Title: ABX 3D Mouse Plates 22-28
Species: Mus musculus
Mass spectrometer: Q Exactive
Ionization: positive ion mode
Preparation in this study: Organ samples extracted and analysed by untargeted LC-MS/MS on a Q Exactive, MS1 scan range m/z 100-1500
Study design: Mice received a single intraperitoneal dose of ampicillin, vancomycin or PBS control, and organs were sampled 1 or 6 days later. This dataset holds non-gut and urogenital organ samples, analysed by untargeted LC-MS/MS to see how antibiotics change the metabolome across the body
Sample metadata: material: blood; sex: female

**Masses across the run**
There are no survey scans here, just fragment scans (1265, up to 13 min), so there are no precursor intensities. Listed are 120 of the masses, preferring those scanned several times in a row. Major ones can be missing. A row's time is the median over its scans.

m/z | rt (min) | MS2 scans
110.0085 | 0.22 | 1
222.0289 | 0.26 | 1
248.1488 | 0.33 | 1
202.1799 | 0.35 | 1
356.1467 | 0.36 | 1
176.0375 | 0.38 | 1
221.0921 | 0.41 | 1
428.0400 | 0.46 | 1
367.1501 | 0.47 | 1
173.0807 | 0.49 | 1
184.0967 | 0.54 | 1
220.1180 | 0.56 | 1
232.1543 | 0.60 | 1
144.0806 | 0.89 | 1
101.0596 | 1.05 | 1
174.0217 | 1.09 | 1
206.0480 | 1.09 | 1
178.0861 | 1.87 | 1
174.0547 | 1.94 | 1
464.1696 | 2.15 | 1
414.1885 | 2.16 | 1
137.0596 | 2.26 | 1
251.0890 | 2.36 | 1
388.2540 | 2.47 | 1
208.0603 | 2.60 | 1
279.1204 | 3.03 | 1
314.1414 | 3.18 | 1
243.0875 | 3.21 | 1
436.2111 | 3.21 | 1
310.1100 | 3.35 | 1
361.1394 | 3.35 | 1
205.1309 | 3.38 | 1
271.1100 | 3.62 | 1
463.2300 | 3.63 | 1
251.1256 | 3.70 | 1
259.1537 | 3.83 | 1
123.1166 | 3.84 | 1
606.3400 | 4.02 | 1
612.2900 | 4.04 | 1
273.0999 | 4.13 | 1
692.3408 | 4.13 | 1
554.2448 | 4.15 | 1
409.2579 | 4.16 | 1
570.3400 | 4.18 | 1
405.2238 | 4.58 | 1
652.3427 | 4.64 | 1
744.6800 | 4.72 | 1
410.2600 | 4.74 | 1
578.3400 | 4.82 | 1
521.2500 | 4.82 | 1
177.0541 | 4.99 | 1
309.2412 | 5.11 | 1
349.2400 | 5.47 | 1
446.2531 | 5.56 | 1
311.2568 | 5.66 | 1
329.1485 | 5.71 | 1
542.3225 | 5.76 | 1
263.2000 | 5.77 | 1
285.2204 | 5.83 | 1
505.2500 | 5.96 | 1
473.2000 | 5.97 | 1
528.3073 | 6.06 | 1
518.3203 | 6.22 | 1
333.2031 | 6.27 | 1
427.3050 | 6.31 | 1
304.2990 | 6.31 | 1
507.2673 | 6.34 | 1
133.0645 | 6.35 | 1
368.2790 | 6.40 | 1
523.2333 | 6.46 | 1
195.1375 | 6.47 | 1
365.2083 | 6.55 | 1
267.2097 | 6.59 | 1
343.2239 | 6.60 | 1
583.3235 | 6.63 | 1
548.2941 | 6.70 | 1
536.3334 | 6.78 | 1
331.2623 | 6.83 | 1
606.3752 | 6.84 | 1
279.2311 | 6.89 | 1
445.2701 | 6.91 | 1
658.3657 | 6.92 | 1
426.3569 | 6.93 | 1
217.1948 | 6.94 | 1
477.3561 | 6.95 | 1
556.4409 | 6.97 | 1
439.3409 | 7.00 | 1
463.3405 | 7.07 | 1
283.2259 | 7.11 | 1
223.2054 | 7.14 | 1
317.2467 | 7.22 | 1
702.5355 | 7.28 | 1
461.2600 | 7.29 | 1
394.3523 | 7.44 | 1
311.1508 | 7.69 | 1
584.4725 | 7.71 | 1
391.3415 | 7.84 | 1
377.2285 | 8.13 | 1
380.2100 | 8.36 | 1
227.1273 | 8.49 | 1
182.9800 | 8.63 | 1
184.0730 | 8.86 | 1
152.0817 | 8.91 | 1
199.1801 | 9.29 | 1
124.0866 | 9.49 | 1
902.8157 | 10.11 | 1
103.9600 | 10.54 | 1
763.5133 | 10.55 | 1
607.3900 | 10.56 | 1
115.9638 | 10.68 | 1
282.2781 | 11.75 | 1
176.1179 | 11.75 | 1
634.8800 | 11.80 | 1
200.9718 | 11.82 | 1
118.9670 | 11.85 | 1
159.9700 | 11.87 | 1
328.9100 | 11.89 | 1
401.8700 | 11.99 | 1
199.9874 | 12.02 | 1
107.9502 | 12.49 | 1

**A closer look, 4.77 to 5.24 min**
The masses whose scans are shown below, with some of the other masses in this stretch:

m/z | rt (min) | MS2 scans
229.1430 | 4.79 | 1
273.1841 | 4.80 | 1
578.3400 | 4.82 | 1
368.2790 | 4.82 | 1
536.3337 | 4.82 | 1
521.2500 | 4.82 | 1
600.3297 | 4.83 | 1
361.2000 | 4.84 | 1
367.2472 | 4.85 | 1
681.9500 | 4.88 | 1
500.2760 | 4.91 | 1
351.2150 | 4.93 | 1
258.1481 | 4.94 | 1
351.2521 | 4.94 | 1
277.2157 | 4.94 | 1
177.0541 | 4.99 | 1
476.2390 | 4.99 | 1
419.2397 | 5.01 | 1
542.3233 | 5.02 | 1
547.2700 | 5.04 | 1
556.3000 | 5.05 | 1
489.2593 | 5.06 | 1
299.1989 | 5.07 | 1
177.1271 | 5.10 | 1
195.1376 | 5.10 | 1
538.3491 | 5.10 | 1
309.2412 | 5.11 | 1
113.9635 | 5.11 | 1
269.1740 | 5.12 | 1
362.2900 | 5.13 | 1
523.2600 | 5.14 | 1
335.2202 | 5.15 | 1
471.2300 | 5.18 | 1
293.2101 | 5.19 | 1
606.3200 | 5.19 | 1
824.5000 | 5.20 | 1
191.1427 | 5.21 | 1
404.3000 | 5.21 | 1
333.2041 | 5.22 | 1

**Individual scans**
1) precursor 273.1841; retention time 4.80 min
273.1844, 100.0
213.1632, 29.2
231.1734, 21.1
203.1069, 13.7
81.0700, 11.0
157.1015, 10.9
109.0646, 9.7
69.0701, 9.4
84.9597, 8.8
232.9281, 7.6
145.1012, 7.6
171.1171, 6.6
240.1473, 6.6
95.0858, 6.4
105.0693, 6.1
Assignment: Composition C18H25O2+; not identified further. Estimated probability 0.98.
Peak assignments: 273.1844 C18H25O2+ precursor | 231.1734 C16H23O+ (loss of C2H2O) | 213.1632 C16H21+ (loss of C2H4O2) | 203.1069 C13H15O2+ (loss of C5H10) | 171.1171 C13H15+ | 157.1015 C12H13+ | 145.1012 C11H13+ | 109.0646 C7H9O+ | 105.0693 C8H9+ | 95.0858 C7H11+ | 81.0700 C6H9+ | 69.0701 C5H9+

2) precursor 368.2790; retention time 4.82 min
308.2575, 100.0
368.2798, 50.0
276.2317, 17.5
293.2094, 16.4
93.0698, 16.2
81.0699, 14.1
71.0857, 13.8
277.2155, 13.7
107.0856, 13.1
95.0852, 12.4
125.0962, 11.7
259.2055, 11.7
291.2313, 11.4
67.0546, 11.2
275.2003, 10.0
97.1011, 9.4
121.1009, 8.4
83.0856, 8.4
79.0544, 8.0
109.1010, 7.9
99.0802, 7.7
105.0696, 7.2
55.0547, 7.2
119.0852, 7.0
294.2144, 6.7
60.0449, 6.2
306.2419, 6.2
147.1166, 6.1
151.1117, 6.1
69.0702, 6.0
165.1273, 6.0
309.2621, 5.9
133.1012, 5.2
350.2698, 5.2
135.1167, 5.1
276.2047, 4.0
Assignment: Composition C21H38NO4+; not identified further. Estimated probability 0.98.
Peak assignments: 368.2798 C21H38NO4+ precursor | 350.2698 C21H36NO3+ (loss of H2O) | 308.2575 C19H34NO2+ (loss of C2H4O2) | 306.2419 C19H32NO2+ (loss of C2H6O2) | 291.2313 C19H31O2+ (loss of C2H7NO2) | 277.2155 C18H29O2+ (loss of C3H9NO2) | 276.2317 C18H30NO+ (loss of C3H8O3) | 275.2003 C18H27O2+ | 259.2055 C18H27O+ | 165.1273 C11H17O+ | 151.1117 C10H15O+ | 147.1166 C11H15+ | 135.1167 C10H15+ | 133.1012 C10H13+ | 125.0962 C8H13O+ | 121.1009 C9H13+ | 119.0852 C9H11+ | 109.1010 C8H13+ | 107.0856 C8H11+ | 105.0696 C8H9+ | 99.0802 C6H11O+ | 97.1011 C7H13+ | 95.0852 C7H11+ | 93.0698 C7H9+ | 83.0856 C6H11+ | 81.0699 C6H9+ | 79.0544 C6H7+ | 71.0857 C5H11+ | 69.0702 C5H9+ | 67.0546 C5H7+ | 60.0449 C2H6NO+ | 55.0547 C4H7+

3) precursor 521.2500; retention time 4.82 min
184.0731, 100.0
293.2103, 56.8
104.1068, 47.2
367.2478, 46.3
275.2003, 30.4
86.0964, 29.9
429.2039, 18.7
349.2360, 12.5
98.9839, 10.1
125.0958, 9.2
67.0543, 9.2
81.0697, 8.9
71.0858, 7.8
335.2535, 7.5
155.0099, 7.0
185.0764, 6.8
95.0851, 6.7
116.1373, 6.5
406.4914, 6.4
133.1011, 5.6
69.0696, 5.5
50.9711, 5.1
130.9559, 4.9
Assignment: Small ions: 133.1011 C10H13+, 125.0958 C8H13O+, 104.1068 C5H14NO+, 95.0851 C7H11+, 86.0964 C5H12N+, 81.0697 C6H9+, 71.0858 C5H11+, 69.0696 C5H9+, 67.0543 C5H7+. Often a marker: 104.1068 (choline); isomers are possible.

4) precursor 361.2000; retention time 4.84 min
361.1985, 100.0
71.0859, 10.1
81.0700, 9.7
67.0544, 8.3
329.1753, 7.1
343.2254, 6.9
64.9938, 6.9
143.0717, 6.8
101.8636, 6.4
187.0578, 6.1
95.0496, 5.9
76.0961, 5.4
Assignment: Composition C21H29O5+; not identified further. Estimated probability 0.91.
Peak assignments: 361.1985 C21H29O5+ precursor | 329.1753 C20H25O4+ (loss of CH4O) | 95.0496 C6H7O+ | 81.0700 C6H9+ | 71.0859 C5H11+ | 67.0544 C5H7+
Ranked candidates for C21H28O5 [M+H]+: C=CC(C)=CC(=O)OCC12CCC(C)=CC1OC1CC(O)C2(C)C12CO2 (0.09) | CC=CC=CC(=O)OC1C=C2COC(=O)C2(O)C2(C)CCCC(C)(C)C12 (0.03) | none of these (0.88)

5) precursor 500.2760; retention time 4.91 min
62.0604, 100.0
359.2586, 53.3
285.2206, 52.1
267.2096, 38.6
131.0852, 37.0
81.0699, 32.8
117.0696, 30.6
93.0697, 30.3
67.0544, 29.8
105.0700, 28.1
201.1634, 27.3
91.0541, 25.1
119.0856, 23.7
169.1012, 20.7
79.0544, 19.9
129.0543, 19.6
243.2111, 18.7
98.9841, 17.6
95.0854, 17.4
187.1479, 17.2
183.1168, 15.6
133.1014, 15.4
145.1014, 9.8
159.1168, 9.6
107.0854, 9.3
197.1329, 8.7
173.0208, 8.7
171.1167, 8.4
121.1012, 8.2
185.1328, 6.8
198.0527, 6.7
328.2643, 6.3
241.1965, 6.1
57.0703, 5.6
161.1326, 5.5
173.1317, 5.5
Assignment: lysophosphatidylethanolamine; LPE 20:5; C25H42NO7P; [M+H]+.
Peak assignments: 359.2586 C23H35O3+ | 328.2643 C22H34NO+ | 285.2206 C20H29O+ | 267.2096 C20H27+ | 243.2111 C18H27+ | 201.1634 C15H21+ | 198.0527 C5H13NO5P+ | 197.1329 C15H17+ | 187.1479 C14H19+ | 185.1328 C14H17+ | 183.1168 C14H15+ | 173.1317 C13H17+ | 173.0208 C3H10O6P+ | 171.1167 C13H15+ | 169.1012 C13H13+ | 161.1326 C12H17+ | 159.1168 C12H15+ | 145.1014 C11H13+ | 133.1014 C10H13+ | 131.0852 C10H11+ | 129.0543 C6H9O3+ | 121.1012 C9H13+ | 119.0856 C9H11+ | 117.0696 C9H9+ | 107.0854 C8H11+ | 105.0700 C8H9+ | 98.9841 H4O4P+ | 95.0854 C7H11+ | 93.0697 C7H9+ | 91.0541 C7H7+ | 81.0699 C6H9+ | 79.0544 C6H7+ | 67.0544 C5H7+ | 62.0604 C2H8NO+ | 57.0703 C4H9+

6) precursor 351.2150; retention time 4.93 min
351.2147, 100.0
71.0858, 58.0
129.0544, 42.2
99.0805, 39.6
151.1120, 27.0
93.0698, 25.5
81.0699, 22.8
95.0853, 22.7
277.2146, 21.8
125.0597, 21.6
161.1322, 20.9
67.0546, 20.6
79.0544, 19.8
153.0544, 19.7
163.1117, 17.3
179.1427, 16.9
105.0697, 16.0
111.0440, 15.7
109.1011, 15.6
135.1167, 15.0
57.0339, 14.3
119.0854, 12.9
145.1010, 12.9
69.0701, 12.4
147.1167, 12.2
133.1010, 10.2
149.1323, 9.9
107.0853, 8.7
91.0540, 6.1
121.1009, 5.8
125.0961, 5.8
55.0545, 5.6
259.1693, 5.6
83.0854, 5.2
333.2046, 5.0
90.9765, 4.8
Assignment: Composition C20H31O5+; not identified further. Estimated probability 0.96.
Peak assignments: 351.2147 C20H31O5+ precursor | 333.2046 C20H29O4+ (loss of H2O) | 259.1693 C17H23O2+ (loss of C3H8O3) | 179.1427 C12H19O+ | 163.1117 C11H15O+ | 161.1322 C12H17+ | 153.0544 C8H9O3+ | 151.1120 C10H15O+ | 149.1323 C11H17+ | 147.1167 C11H15+ | 145.1010 C11H13+ | 135.1167 C10H15+ | 133.1010 C10H13+ | 129.0544 C6H9O3+ | 125.0961 C8H13O+ | 125.0597 C7H9O2+ | 121.1009 C9H13+ | 119.0854 C9H11+ | 111.0440 C6H7O2+ | 109.1011 C8H13+ | 107.0853 C8H11+ | 105.0697 C8H9+ | 99.0805 C6H11O+ | 95.0853 C7H11+ | 93.0698 C7H9+ | 91.0540 C7H7+ | 83.0854 C6H11+ | 81.0699 C6H9+ | 79.0544 C6H7+ | 71.0858 C5H11+ | 69.0701 C5H9+ | 67.0546 C5H7+ | 57.0339 C3H5O+ | 55.0545 C4H7+

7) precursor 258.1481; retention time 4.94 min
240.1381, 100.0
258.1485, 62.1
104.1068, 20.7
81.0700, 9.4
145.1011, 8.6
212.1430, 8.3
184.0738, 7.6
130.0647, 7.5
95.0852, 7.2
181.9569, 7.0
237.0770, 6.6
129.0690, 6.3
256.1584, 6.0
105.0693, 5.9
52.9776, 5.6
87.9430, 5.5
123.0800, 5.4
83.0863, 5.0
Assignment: Composition C16H20NO2+; not identified further. Estimated probability 0.95.
Peak assignments: 258.1485 C16H20NO2+ precursor | 240.1381 C16H18NO+ (loss of H2O) | 212.1430 C15H18N+ (loss of CH2O2) | 145.1011 C11H13+ | 130.0647 C9H8N+ | 129.0690 C10H9+ | 123.0800 C8H11O+ | 105.0693 C8H9+ | 104.1068 C5H14NO+ | 95.0852 C7H11+ | 83.0863 C6H11+ | 81.0700 C6H9+

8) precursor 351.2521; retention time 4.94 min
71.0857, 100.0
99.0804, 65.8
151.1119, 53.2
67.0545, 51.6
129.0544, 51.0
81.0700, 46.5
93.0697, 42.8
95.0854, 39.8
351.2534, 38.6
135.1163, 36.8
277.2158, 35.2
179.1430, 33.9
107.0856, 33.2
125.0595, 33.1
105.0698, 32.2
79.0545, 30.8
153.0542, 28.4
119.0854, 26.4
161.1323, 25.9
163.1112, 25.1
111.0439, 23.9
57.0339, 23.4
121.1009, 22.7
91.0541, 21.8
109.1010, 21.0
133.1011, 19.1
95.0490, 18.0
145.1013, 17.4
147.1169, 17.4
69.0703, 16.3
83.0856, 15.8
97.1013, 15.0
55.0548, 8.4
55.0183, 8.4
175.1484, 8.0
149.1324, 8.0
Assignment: Composition C21H35O4+; not identified further. Estimated probability 1.00.
Peak assignments: 351.2534 C21H35O4+ precursor | 277.2158 C18H29O2+ (loss of C3H6O2) | 179.1430 C12H19O+ | 175.1484 C13H19+ | 163.1112 C11H15O+ | 161.1323 C12H17+ | 153.0542 C8H9O3+ | 151.1119 C10H15O+ | 149.1324 C11H17+ | 147.1169 C11H15+ | 145.1013 C11H13+ | 135.1163 C10H15+ | 133.1011 C10H13+ | 129.0544 C6H9O3+ | 125.0595 C7H9O2+ | 121.1009 C9H13+ | 119.0854 C9H11+ | 111.0439 C6H7O2+ | 109.1010 C8H13+ | 107.0856 C8H11+ | 105.0698 C8H9+ | 99.0804 C6H11O+ | 97.1013 C7H13+ | 95.0854 C7H11+ | 95.0490 C6H7O+ | 93.0697 C7H9+ | 91.0541 C7H7+ | 83.0856 C6H11+ | 81.0700 C6H9+ | 79.0545 C6H7+ | 71.0857 C5H11+ | 69.0703 C5H9+ | 67.0545 C5H7+ | 57.0339 C3H5O+ | 55.0548 C4H7+ | 55.0183 C3H3O+

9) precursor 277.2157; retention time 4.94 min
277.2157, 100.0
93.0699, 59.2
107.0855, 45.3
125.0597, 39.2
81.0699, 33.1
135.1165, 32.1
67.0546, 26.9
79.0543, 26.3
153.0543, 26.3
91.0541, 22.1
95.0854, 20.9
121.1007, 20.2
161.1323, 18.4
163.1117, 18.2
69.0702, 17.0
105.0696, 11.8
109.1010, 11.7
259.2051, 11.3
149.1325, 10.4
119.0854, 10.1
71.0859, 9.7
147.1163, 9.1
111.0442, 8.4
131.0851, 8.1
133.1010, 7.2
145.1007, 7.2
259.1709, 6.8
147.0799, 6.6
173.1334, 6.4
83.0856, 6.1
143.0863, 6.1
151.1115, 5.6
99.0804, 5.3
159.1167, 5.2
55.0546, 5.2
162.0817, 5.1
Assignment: Composition C18H29O2+; not identified further. Estimated probability 1.00.
Peak assignments: 277.2157 C18H29O2+ precursor | 259.2051 C18H27O+ (loss of H2O) | 163.1117 C11H15O+ | 161.1323 C12H17+ | 159.1167 C12H15+ | 151.1115 C10H15O+ | 149.1325 C11H17+ | 147.1163 C11H15+ | 147.0799 C10H11O+ | 145.1007 C11H13+ | 143.0863 C11H11+ | 135.1165 C10H15+ | 133.1010 C10H13+ | 131.0851 C10H11+ | 125.0597 C7H9O2+ | 121.1007 C9H13+ | 119.0854 C9H11+ | 111.0442 C6H7O2+ | 109.1010 C8H13+ | 107.0855 C8H11+ | 105.0696 C8H9+ | 99.0804 C6H11O+ | 95.0854 C7H11+ | 93.0699 C7H9+ | 91.0541 C7H7+ | 83.0856 C6H11+ | 81.0699 C6H9+ | 79.0543 C6H7+ | 71.0859 C5H11+ | 69.0702 C5H9+ | 67.0546 C5H7+ | 55.0546 C4H7+

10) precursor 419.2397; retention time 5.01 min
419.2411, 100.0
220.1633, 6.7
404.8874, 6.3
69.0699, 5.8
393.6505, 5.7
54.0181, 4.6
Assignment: Composition C22H36NaO6+; not identified further. This ion alone may not settle the call.

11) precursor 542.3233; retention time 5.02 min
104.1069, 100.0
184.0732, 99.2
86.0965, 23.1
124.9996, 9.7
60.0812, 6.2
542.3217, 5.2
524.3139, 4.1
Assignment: [M+H]+ of LPC 20:5, C28H48NO7P (rule-based lipid annotation). The chain is known only by its carbons and double bonds.
Peak assignments: 542.3217 C28H49NO7P+ precursor | 524.3139 C28H47NO6P+ (loss of H2O) | 184.0732 C5H15NO4P+ | 124.9996 C2H6O4P+ | 104.1069 C5H14NO+ | 86.0965 C5H12N+ | 60.0812 C3H10N+

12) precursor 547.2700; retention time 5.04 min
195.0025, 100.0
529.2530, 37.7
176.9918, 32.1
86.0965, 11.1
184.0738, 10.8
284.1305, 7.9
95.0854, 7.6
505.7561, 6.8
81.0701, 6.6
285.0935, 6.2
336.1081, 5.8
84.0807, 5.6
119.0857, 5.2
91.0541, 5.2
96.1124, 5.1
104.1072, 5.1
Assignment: Small ions: 119.0857 C9H11+, 104.1072 C5H14NO+, 95.0854 C7H11+, 91.0541 C7H7+, 86.0965 C5H12N+, 84.0807 C5H10N+, 81.0701 C6H9+.

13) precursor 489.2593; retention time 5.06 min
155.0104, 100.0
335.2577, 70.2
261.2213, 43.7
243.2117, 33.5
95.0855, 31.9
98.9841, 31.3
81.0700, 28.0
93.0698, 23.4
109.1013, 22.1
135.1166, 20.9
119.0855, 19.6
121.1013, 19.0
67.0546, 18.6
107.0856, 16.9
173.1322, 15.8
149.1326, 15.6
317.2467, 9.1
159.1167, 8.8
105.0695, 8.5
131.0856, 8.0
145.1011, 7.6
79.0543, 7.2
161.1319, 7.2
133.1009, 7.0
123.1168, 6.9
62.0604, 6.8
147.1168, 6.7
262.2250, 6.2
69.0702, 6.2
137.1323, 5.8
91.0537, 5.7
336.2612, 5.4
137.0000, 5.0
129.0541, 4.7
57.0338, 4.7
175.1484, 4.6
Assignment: Ion formula probably C24H42O8P+. Estimated probability 0.79. Class: Glycerophospholipids.
Peak assignments: 335.2577 C21H35O3+ | 317.2467 C21H33O2+ | 261.2213 C18H29O+ | 175.1484 C13H19+ | 173.1322 C13H17+ | 161.1319 C12H17+ | 159.1167 C12H15+ | 155.0104 C3H8O5P+ | 149.1326 C11H17+ | 147.1168 C11H15+ | 145.1011 C11H13+ | 137.1323 C10H17+ | 137.0000 C3H6O4P+ | 135.1166 C10H15+ | 133.1009 C10H13+ | 131.0856 C10H11+ | 129.0541 C6H9O3+ | 123.1168 C9H15+ | 121.1013 C9H13+ | 119.0855 C9H11+ | 109.1013 C8H13+ | 107.0856 C8H11+ | 105.0695 C8H9+ | 98.9841 H4O4P+ | 95.0855 C7H11+ | 93.0698 C7H9+ | 91.0537 C7H7+ | 81.0700 C6H9+ | 79.0543 C6H7+ | 69.0702 C5H9+ | 67.0546 C5H7+ | 57.0338 C3H5O+

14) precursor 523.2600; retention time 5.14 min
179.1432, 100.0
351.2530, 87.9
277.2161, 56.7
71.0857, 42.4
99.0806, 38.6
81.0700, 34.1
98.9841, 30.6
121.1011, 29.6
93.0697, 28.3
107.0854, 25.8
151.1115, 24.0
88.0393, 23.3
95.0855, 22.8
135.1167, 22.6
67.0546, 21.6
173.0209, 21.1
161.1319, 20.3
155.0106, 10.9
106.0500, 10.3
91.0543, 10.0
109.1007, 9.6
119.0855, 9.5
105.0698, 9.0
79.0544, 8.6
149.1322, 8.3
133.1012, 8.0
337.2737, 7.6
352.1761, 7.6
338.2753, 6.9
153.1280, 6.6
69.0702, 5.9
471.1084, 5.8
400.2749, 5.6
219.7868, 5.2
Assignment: Small ions: 161.1319 C12H17+, 151.1115 C10H15O+, 149.1322 C11H17+, 135.1167 C10H15+, 133.1012 C10H13+, 121.1011 C9H13+, 119.0855 C9H11+, 109.1007 C8H13+, 107.0854 C8H11+, 106.0500 C3H8NO3+, 105.0698 C8H9+, 99.0806 C6H11O+, 95.0855 C7H11+, 93.0697 C7H9+, 91.0543 C7H7+, 88.0393 C3H6NO2+, 81.0700 C6H9+, 79.0544 C6H7+, 71.0857 C5H11+, 69.0702 C5H9+, 67.0546 C5H7+.

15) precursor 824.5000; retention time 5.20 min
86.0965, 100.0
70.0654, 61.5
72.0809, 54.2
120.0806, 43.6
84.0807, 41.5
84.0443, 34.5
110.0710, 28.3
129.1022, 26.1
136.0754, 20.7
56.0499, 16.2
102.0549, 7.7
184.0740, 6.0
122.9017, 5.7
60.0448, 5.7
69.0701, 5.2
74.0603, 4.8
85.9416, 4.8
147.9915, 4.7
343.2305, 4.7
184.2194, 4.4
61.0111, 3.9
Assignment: Small ions: 136.0754 C8H10NO+, 129.1022 C6H13N2O+, 120.0806 C8H10N+, 110.0710 C5H8N3+, 102.0549 C4H8NO2+, 86.0965 C5H12N+, 84.0807 C5H10N+, 84.0443 C4H6NO+, 72.0809 C4H10N+, 70.0654 C4H8N+, 69.0701 C5H9+, 60.0448 C2H6NO+, 56.0499 C3H6N+. Often a marker: 136.0754 (tyrosine immonium), 120.0806 (phenylalanine immonium), 110.0710 (histidine immonium); isomers are possible.

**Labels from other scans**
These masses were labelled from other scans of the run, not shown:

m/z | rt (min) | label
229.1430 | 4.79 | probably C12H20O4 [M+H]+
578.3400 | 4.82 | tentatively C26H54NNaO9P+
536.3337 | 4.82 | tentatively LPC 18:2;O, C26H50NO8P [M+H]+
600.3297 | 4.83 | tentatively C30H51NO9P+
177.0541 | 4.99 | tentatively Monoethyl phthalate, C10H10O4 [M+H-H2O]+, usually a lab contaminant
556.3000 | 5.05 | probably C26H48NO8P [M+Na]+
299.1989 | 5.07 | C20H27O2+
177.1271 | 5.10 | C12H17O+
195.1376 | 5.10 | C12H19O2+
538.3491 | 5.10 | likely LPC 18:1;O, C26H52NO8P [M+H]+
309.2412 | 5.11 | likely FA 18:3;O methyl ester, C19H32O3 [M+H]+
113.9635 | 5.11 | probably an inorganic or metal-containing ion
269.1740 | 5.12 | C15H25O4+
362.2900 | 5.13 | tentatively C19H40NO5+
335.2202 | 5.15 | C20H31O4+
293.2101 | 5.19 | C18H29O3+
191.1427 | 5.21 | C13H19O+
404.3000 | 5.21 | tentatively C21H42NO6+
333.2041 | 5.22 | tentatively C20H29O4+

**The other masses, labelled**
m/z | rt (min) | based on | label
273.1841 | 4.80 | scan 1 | C18H25O2+
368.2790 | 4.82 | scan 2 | C21H38NO4+
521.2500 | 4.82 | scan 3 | unknown
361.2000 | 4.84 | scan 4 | C21H29O5+
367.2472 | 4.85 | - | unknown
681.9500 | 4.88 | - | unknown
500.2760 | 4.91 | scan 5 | LPE 20:5, C25H42NO7P [M+H]+
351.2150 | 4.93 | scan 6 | C20H31O5+
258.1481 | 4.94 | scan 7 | C16H20NO2+
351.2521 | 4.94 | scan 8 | C21H35O4+
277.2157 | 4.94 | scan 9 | C18H29O2+
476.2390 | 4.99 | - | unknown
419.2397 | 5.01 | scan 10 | probably C22H36NaO6+
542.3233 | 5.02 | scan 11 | LPC 20:5, C28H48NO7P [M+H]+
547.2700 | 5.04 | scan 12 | unknown
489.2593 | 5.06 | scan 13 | tentatively C24H42O8P+
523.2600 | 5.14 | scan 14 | unknown
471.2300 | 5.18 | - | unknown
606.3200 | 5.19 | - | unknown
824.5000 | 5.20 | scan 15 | unknown